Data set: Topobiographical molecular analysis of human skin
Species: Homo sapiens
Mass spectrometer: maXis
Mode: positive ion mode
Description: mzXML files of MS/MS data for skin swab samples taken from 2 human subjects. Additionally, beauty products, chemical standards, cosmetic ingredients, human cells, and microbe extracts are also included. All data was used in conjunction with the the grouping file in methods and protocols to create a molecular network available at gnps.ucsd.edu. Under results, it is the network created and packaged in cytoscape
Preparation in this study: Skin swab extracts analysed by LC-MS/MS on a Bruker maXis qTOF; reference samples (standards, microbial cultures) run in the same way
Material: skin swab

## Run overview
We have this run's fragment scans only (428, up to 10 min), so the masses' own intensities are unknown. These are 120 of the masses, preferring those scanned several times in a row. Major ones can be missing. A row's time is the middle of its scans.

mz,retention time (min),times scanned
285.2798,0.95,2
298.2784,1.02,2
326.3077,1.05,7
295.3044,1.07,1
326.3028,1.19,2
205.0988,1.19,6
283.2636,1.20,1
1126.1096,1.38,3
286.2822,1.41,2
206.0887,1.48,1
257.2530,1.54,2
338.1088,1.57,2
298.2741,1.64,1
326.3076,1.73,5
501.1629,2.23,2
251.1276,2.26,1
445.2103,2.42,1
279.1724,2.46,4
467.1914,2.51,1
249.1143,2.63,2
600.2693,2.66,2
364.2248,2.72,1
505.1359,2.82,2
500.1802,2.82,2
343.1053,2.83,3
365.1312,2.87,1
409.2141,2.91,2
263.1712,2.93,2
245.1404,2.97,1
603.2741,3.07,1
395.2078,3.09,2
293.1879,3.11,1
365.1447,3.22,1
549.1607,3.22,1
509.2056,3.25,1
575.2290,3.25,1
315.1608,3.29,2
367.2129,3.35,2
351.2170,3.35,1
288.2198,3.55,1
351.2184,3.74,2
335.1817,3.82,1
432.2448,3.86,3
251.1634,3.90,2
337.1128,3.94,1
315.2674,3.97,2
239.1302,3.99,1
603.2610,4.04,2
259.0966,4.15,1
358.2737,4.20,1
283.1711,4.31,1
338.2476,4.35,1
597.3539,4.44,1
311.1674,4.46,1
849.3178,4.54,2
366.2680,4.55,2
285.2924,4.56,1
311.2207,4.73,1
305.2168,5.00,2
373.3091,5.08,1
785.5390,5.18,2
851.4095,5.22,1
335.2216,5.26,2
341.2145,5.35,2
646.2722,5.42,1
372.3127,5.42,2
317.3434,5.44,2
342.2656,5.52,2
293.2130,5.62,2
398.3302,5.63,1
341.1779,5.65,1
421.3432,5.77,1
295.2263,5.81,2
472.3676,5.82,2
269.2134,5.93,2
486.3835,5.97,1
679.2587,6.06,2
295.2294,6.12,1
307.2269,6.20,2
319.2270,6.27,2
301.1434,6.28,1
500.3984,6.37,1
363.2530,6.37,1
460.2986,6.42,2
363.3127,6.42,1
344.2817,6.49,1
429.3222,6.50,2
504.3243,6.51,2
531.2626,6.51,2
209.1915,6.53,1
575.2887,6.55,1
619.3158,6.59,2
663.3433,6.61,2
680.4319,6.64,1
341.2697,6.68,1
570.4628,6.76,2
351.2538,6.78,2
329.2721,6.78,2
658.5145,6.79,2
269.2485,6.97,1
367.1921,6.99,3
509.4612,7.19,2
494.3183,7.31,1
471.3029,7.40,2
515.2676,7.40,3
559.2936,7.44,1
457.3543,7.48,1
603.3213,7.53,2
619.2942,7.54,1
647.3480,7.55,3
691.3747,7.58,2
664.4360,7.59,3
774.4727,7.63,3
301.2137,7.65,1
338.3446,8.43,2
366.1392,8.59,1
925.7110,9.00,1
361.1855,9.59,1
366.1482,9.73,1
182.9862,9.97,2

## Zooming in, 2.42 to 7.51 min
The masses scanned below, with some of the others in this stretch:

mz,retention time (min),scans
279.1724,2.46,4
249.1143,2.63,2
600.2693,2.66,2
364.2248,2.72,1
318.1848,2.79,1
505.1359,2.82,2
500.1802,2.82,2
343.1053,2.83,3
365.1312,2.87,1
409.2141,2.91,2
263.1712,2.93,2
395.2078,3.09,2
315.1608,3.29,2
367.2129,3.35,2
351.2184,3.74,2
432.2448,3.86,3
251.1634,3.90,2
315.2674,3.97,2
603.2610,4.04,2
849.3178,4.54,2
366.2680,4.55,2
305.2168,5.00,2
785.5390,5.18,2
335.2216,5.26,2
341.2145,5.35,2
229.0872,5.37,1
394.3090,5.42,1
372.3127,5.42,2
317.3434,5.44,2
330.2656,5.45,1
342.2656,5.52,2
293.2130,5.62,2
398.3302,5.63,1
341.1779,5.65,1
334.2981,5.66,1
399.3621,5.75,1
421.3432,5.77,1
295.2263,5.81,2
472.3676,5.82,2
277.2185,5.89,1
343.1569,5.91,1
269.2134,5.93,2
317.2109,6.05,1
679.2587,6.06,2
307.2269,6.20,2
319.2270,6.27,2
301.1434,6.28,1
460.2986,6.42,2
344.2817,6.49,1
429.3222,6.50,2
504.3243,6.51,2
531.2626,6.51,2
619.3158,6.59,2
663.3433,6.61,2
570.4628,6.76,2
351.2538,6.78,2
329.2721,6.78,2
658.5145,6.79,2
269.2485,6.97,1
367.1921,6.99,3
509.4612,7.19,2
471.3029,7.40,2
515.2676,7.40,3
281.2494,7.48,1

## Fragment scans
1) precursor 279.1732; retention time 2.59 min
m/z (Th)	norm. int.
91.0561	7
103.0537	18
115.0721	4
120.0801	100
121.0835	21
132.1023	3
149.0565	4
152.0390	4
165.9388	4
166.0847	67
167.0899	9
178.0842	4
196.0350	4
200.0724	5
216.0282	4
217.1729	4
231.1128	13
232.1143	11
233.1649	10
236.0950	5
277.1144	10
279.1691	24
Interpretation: Precursor loses CH2O2 to 233.1649. Assigned ions: 166.0847 C9H12NO2+, 120.0801 C8H10N+, 103.0537 C8H7+. [M+H]+ of C15H22N2O3; a weak lead is H-Leu-Phe-OH, CC(C)CC(N)C(=O)NC(Cc1ccccc1)C(=O)O or something close to it. Estimated probability 0.55. Class: Carboxylic acids and derivatives.

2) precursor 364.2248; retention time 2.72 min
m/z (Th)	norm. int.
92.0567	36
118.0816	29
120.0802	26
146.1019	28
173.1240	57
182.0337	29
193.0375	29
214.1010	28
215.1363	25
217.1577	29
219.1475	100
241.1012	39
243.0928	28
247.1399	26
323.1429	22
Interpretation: Peaks explained: 219.1475 C13H19N2O+, 217.1577 C15H21O+. Best ion formula, uncertain: C19H30N3O4+. Estimated probability 0.51.
Structure candidates for C19H29N3O4 [M+H]+, most likely first:
- Val-Phe-Val, CC(C)C(N)C(=O)NC(Cc1ccccc1)C(=O)NC(C(=O)O)C(C)C: 34%
- Phe-Val-Val, CC(C)C(NC(=O)C(NC(=O)C(N)Cc1ccccc1)C(C)C)C(=O)O: 8%
- none of these: 58%

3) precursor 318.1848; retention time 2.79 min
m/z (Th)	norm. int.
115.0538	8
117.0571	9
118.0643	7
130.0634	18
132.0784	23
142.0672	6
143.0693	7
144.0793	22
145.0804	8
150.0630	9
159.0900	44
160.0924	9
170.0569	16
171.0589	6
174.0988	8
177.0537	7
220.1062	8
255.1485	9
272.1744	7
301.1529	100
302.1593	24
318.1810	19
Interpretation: Fragment formulas: 301.1529 C17H21N2O3+, 159.0900 C10H11N2+, 144.0793 C10H10N+, 132.0784 C9H10N+. Best ion formula, uncertain: C17H24N3O3+. Estimated probability 0.58.
Structure candidates for C17H23N3O3 [M+H]+, most likely first:
- tryptophylisoleucine, CCC(C)C(NC(=O)C(N)Cc1c[nH]c2ccccc12)C(=O)O: 38%
- CC(C)CC(NC(=O)C(N)Cc1c[nH]c2ccccc12)C(=O)O: 6%
- none of these: 56%

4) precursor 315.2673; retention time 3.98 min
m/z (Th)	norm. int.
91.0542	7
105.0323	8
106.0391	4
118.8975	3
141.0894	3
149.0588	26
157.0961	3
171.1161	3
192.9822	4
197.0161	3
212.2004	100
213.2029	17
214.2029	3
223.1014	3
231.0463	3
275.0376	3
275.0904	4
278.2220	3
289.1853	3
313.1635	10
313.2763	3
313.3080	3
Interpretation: Assigned ions: 212.2004 C13H26NO+, 149.0588 C9H9O2+, 105.0323 C7H5O+, 91.0542 C7H7+. The ion is C17H35N2O3+. Estimated probability 0.99.
Structure candidates for C17H34N2O3 [M+H]+, most likely first:
- 2-[3-(decanoylamino)propyl-dimethylazaniumyl]acetate, CCCCCCCCCC(=O)NCCC[N+](C)(C)CC(=O)[O-]: 53%
- none of these: 47%

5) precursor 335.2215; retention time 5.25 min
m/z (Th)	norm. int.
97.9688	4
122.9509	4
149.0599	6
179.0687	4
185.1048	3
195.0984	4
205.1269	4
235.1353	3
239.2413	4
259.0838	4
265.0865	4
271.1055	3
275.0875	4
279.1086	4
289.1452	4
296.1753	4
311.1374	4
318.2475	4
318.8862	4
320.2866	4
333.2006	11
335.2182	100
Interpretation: Best ion formula, uncertain: C20H31O4+. This scan alone may not settle the call.

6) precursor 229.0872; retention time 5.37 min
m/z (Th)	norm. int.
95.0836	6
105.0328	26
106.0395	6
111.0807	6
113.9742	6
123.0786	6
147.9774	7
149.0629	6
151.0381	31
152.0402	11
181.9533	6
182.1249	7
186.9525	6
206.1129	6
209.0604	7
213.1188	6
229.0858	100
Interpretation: Precursor loses C6H6 to 151.0381. Peaks explained: 151.0381 C8H7O3+, 105.0328 C7H5O+. [M+H]+ of C14H12O3; a weak lead is oxybenzone, COc1ccc(C(=O)c2ccccc2)c(O)c1 or something close to it.

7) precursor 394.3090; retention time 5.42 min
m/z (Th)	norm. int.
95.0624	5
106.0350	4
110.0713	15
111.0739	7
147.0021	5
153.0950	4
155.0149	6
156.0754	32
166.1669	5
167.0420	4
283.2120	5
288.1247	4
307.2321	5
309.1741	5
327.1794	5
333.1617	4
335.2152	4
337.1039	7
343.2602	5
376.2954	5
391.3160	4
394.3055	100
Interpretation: Precursor loses H2O to 376.2954. Assigned product ions: 376.2954 C22H38N3O2+, 156.0754 C6H10N3O2+, 110.0713 C5H8N3+. C22H40N3O3+; most likely C22H39N3O3 as [M+H]+. No structure assigned.

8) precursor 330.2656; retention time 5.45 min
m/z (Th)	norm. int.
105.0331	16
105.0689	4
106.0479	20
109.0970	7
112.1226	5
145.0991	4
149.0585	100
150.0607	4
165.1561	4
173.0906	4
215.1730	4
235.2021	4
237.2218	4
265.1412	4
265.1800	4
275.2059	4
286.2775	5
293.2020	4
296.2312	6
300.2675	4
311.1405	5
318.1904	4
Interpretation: Fragment formulas: 149.0585 C9H9O2+, 106.0479 C3H8NO3+, 105.0689 C8H9+, 105.0331 C7H5O+. Best ion formula, uncertain: C18H36NO4+. Estimated probability 0.59.

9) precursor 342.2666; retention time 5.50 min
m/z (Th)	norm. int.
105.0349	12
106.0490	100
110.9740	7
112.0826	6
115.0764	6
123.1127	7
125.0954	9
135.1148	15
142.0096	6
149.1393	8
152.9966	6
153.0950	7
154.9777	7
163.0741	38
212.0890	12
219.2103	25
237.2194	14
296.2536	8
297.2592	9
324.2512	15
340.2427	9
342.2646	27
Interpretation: Fragments: 163.0741 C10H11O2+, 106.0490 C3H8NO3+. Best ion formula, uncertain: C19H36NO4+. Estimated probability 0.80.

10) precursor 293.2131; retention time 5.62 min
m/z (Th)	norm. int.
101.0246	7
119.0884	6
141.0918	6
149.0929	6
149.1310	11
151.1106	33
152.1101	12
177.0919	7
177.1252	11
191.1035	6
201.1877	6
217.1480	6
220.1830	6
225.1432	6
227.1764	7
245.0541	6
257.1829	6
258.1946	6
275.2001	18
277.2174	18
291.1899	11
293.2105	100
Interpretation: Precursor loses H2O to 275.2001. Assigned product ions: 275.2001 C18H27O2+, 151.1106 C10H15O+, 149.1310 C11H17+. Best ion formula, uncertain: C18H29O3+. Estimated probability 0.59.
Structure candidates for C18H28O3 [M+H]+, most likely first:
- Mueggelone, CCC=CCC1OC1C=CC1CCCCCCCC(=O)O1: 14%
- 12,13(S)-EOTrE, CCC=CCC1OC1=CC=CCCCCCCCC(=O)O: 7%
- none of these: 79%

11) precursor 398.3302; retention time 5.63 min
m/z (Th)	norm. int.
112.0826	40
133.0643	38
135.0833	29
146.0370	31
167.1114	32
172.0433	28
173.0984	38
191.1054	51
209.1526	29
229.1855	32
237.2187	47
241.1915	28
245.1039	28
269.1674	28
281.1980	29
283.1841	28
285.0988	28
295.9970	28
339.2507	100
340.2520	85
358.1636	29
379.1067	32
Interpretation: Best ion formula, uncertain: C23H44NO4+. This scan alone may not settle the call.

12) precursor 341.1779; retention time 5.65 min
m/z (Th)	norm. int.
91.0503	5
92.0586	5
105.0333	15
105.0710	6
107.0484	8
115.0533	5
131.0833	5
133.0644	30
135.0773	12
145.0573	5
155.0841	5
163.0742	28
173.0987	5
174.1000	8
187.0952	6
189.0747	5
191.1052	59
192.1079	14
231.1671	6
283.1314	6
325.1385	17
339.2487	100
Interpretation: Assigned ions: 325.1385 C20H21O4+, 191.1052 C12H15O2+, 163.0742 C10H11O2+, 133.0644 C9H9O+. Best ion formula, uncertain: C21H25O4+. Estimated probability 0.88.

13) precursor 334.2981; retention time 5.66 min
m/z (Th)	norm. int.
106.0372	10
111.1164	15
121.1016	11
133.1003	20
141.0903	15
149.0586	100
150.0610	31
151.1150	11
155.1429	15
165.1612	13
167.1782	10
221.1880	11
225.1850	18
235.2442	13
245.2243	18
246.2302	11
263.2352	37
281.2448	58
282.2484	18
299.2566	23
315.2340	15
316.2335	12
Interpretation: Best ion formula, uncertain: C18H40NO4+. This scan alone may not settle the call. Estimated probability 0.75.
Structure candidates for C18H36O4 [M+NH4]+, most likely first:
- 9,10-Dihydroxystearic acid, CCCCCCCCC(O)C(O)CCCCCCCC(=O)O: 36%
- none of these: 64%

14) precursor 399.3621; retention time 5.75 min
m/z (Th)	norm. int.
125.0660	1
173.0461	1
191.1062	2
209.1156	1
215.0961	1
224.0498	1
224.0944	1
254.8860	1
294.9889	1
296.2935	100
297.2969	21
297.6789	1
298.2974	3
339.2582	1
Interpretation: [M+H]+ of C23H46N2O3; probably pendecamaine, CCCCCCCCCCCCCCCC(=O)NCCC[N+](C)(C)CC(=O)[O-] or a near isomer. Estimated probability 0.80. Class: Carboxylic acids and derivatives.

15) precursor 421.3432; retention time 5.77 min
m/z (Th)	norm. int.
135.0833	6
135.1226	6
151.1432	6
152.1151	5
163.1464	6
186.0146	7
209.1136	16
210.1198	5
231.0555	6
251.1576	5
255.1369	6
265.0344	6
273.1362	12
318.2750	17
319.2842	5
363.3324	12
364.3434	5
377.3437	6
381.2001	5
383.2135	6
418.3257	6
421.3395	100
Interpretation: Appears at about the same time as scan 14, and the two masses fit one molecule, C23H46N2O3, as [M+H]+ there and [M+Na]+ here. [M+Na]+ of C23H46N2O3; a weak lead is pendecamaine, CCCCCCCCCCCCCCCC(=O)NCCC[N+](C)(C)CC(=O)[O-] or something close to it. Another ion of the same compound would help confirm this. Estimated probability 0.67.

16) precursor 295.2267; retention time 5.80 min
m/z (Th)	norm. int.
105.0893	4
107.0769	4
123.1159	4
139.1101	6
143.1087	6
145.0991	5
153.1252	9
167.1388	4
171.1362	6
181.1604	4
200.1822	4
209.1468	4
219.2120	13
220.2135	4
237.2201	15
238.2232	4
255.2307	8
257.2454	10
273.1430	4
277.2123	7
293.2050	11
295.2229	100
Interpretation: Best ion formula, uncertain: C18H31O3+.

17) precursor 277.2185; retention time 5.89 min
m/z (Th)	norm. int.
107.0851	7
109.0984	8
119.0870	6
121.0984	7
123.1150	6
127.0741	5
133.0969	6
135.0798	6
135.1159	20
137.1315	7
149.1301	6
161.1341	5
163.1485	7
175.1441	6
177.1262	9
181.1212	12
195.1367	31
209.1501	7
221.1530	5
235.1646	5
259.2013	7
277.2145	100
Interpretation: Precursor loses C4H8 to 221.1530. Fragment formulas: 195.1367 C12H19O2+, 181.1212 C11H17O2+, 135.1159 C10H15+. Best ion formula, uncertain: C18H29O2+. Estimated probability 0.80.

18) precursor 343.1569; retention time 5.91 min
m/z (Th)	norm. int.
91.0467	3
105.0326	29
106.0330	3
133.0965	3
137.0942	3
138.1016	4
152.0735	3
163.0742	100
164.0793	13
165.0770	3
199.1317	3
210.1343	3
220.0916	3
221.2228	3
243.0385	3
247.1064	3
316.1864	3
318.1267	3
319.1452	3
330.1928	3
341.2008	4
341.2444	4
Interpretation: [M+H]+ of C20H22O5; best candidate, uncertain: Di(propylene glycol) dibenzoate, CC(COCC(C)OC(=O)c1ccccc1)OC(=O)c1ccccc1. This scan alone may not settle the call. Estimated probability 0.60.
Structure candidates for C20H22O5 [M+H]+, most likely first:
- Di(propylene glycol) dibenzoate, CC(COCC(C)OC(=O)c1ccccc1)OC(=O)c1ccccc1: 60%
- 3-(3-benzoyloxypropoxy)propyl benzoate, O=C(OCCCOCCCOC(=O)c1ccccc1)c1ccccc1: 8%
- 2-(2-benzoyloxypropoxy)propyl benzoate, CC(COC(=O)c1ccccc1)OCC(C)OC(=O)c1ccccc1: 7%
- none of these: 25%

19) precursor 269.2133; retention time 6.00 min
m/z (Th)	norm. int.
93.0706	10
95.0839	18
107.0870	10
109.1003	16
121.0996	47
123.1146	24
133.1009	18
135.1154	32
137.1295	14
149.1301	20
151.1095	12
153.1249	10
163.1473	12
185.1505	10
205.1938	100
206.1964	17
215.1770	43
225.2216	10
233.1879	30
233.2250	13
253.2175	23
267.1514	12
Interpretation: Fragment formulas: 215.1770 C16H23+, 205.1938 C15H25+, 121.0996 C9H13+. The ion is C16H29O3+. Estimated probability 0.98.

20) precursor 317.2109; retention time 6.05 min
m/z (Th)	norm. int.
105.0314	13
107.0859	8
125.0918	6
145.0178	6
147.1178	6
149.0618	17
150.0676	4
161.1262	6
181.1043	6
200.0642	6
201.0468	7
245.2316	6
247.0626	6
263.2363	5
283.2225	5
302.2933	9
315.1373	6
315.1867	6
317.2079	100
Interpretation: Best ion formula, uncertain: C20H29O3+. This scan alone may not settle the call.

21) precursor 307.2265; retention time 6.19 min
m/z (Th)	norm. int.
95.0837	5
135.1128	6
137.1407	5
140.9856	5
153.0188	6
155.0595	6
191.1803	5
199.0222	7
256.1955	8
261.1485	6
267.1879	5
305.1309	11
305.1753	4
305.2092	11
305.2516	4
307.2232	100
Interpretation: Best ion formula, uncertain: C19H31O3+. This scan alone may not settle the call.

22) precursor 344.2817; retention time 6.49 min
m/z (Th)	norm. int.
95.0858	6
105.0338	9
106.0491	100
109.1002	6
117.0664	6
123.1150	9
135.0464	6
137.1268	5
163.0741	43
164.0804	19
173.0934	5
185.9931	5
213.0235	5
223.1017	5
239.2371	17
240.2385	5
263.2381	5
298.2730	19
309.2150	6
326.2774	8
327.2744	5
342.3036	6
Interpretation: Assigned ions: 298.2730 C18H36NO2+, 239.2371 C16H31O+, 163.0741 C10H11O2+, 106.0491 C3H8NO3+. The ion is C19H38NO4+. Estimated probability 0.92. Class: Carboxylic acids and derivatives.

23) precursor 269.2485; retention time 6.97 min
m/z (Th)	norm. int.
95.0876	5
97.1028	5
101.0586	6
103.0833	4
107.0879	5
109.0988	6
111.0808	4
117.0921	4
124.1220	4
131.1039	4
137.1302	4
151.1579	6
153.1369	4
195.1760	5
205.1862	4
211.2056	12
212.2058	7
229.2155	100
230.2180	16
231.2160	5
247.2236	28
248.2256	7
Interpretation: Assigned ions: 229.2155 C14H29O2+, 211.2056 C14H27O+, 109.0988 C8H13+, 101.0586 C5H9O2+. The ion is C17H33O2+. Estimated probability 0.99. Class: Fatty Acyls.

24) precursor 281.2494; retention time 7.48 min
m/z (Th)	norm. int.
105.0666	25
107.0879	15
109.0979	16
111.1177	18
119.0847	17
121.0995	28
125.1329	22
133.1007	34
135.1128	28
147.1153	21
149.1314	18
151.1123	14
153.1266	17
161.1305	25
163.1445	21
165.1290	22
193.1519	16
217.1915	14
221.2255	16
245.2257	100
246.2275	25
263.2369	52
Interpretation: Peaks explained: 263.2369 C18H31O+, 245.2257 C18H29+, 133.1007 C10H13+. The ion is C18H33O2+. Estimated probability 0.98.

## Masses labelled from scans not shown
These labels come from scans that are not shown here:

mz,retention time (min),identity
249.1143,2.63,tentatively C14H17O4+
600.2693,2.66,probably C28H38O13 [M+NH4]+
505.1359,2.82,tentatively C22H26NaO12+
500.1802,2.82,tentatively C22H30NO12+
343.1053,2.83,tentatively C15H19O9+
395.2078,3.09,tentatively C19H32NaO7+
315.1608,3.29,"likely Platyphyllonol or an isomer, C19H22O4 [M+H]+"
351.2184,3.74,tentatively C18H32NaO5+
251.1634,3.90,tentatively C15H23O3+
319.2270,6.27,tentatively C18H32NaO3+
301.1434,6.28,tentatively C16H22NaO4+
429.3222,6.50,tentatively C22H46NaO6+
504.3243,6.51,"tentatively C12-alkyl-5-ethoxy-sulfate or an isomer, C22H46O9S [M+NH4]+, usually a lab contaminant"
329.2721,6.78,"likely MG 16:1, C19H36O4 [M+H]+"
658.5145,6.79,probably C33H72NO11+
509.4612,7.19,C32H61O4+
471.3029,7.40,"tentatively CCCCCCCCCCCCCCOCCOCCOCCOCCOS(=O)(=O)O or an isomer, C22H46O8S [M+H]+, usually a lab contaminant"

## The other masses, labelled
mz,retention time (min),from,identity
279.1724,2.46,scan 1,"tentatively H-Leu-Phe-OH or an isomer, C15H22N2O3 [M+H]+"
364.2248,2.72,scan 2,tentatively C19H30N3O4+
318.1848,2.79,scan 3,tentatively C17H24N3O3+
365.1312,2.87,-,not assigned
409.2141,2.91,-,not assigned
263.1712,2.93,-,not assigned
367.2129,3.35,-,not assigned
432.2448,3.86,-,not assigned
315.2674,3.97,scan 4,C17H35N2O3+
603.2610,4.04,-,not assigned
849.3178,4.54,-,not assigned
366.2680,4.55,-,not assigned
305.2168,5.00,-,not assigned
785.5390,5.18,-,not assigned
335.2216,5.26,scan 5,tentatively C20H31O4+
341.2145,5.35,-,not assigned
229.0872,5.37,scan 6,"tentatively oxybenzone or an isomer, C14H12O3 [M+H]+"
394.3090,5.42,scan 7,probably C22H39N3O3 [M+H]+
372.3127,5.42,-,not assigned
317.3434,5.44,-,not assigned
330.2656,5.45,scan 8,tentatively C18H36NO4+
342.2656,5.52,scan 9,tentatively C19H36NO4+
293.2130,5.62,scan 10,tentatively C18H29O3+
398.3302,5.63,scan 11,tentatively C23H44NO4+
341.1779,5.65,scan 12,tentatively C21H25O4+
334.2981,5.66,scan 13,tentatively C18H40NO4+
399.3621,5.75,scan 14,"likely pendecamaine or an isomer, C23H46N2O3 [M+H]+, usually a lab contaminant"
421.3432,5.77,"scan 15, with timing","probably [M+Na]+ of the molecule that gives 399.3621 (likely pendecamaine or an isomer), usually a lab contaminant"
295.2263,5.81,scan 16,tentatively C18H31O3+
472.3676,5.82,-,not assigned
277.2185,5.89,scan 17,tentatively C18H29O2+
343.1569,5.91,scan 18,"tentatively Di(propylene glycol) dibenzoate, C20H22O5 [M+H]+, usually a lab contaminant"
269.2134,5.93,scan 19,C16H29O3+
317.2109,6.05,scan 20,tentatively C20H29O3+
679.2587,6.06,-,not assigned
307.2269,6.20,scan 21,tentatively C19H31O3+
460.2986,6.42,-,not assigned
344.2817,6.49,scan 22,C19H38NO4+
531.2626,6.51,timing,"probably [M+2Na-H]+ of the molecule that gives 504.3243 (tentatively C12-alkyl-5-ethoxy-sulfate or an isomer), usually a lab contaminant"
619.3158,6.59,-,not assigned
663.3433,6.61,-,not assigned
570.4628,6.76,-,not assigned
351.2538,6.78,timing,probably [M+Na]+ of the molecule that gives 329.2721 (likely MG 16:1)
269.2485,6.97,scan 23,C17H33O2+
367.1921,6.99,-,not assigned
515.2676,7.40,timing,"probably [M+2Na-H]+ of the molecule that gives 471.3029 (tentatively CCCCCCCCCCCCCCOCCOCCOCCOCCOS(=O)(=O)O or an isomer), usually a lab contaminant"
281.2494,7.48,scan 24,C18H33O2+

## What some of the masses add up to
- At 5.75 min, 2 masses probably come from one molecule, likely pendecamaine or an isomer (C23H46N2O3), usually a lab contaminant: 399.3621 [M+H]+ and 421.3432 [M+Na]+.
- At 6.51 min, 2 masses probably come from one molecule, tentatively C12-alkyl-5-ethoxy-sulfate or an isomer (C22H46O9S), usually a lab contaminant: 504.3243 [M+NH4]+ and 531.2626 [M+2Na-H]+.
- At 6.78 min, 2 masses probably come from one molecule, likely MG 16:1 (C19H36O4): 329.2721 [M+H]+ and 351.2538 [M+Na]+.
- At 7.40 min, 2 masses probably come from one molecule, tentatively CCCCCCCCCCCCCCOCCOCCOCCOCCOS(=O)(=O)O or an isomer (C22H46O8S), usually a lab contaminant: 471.3029 [M+H]+ and 515.2676 [M+2Na-H]+.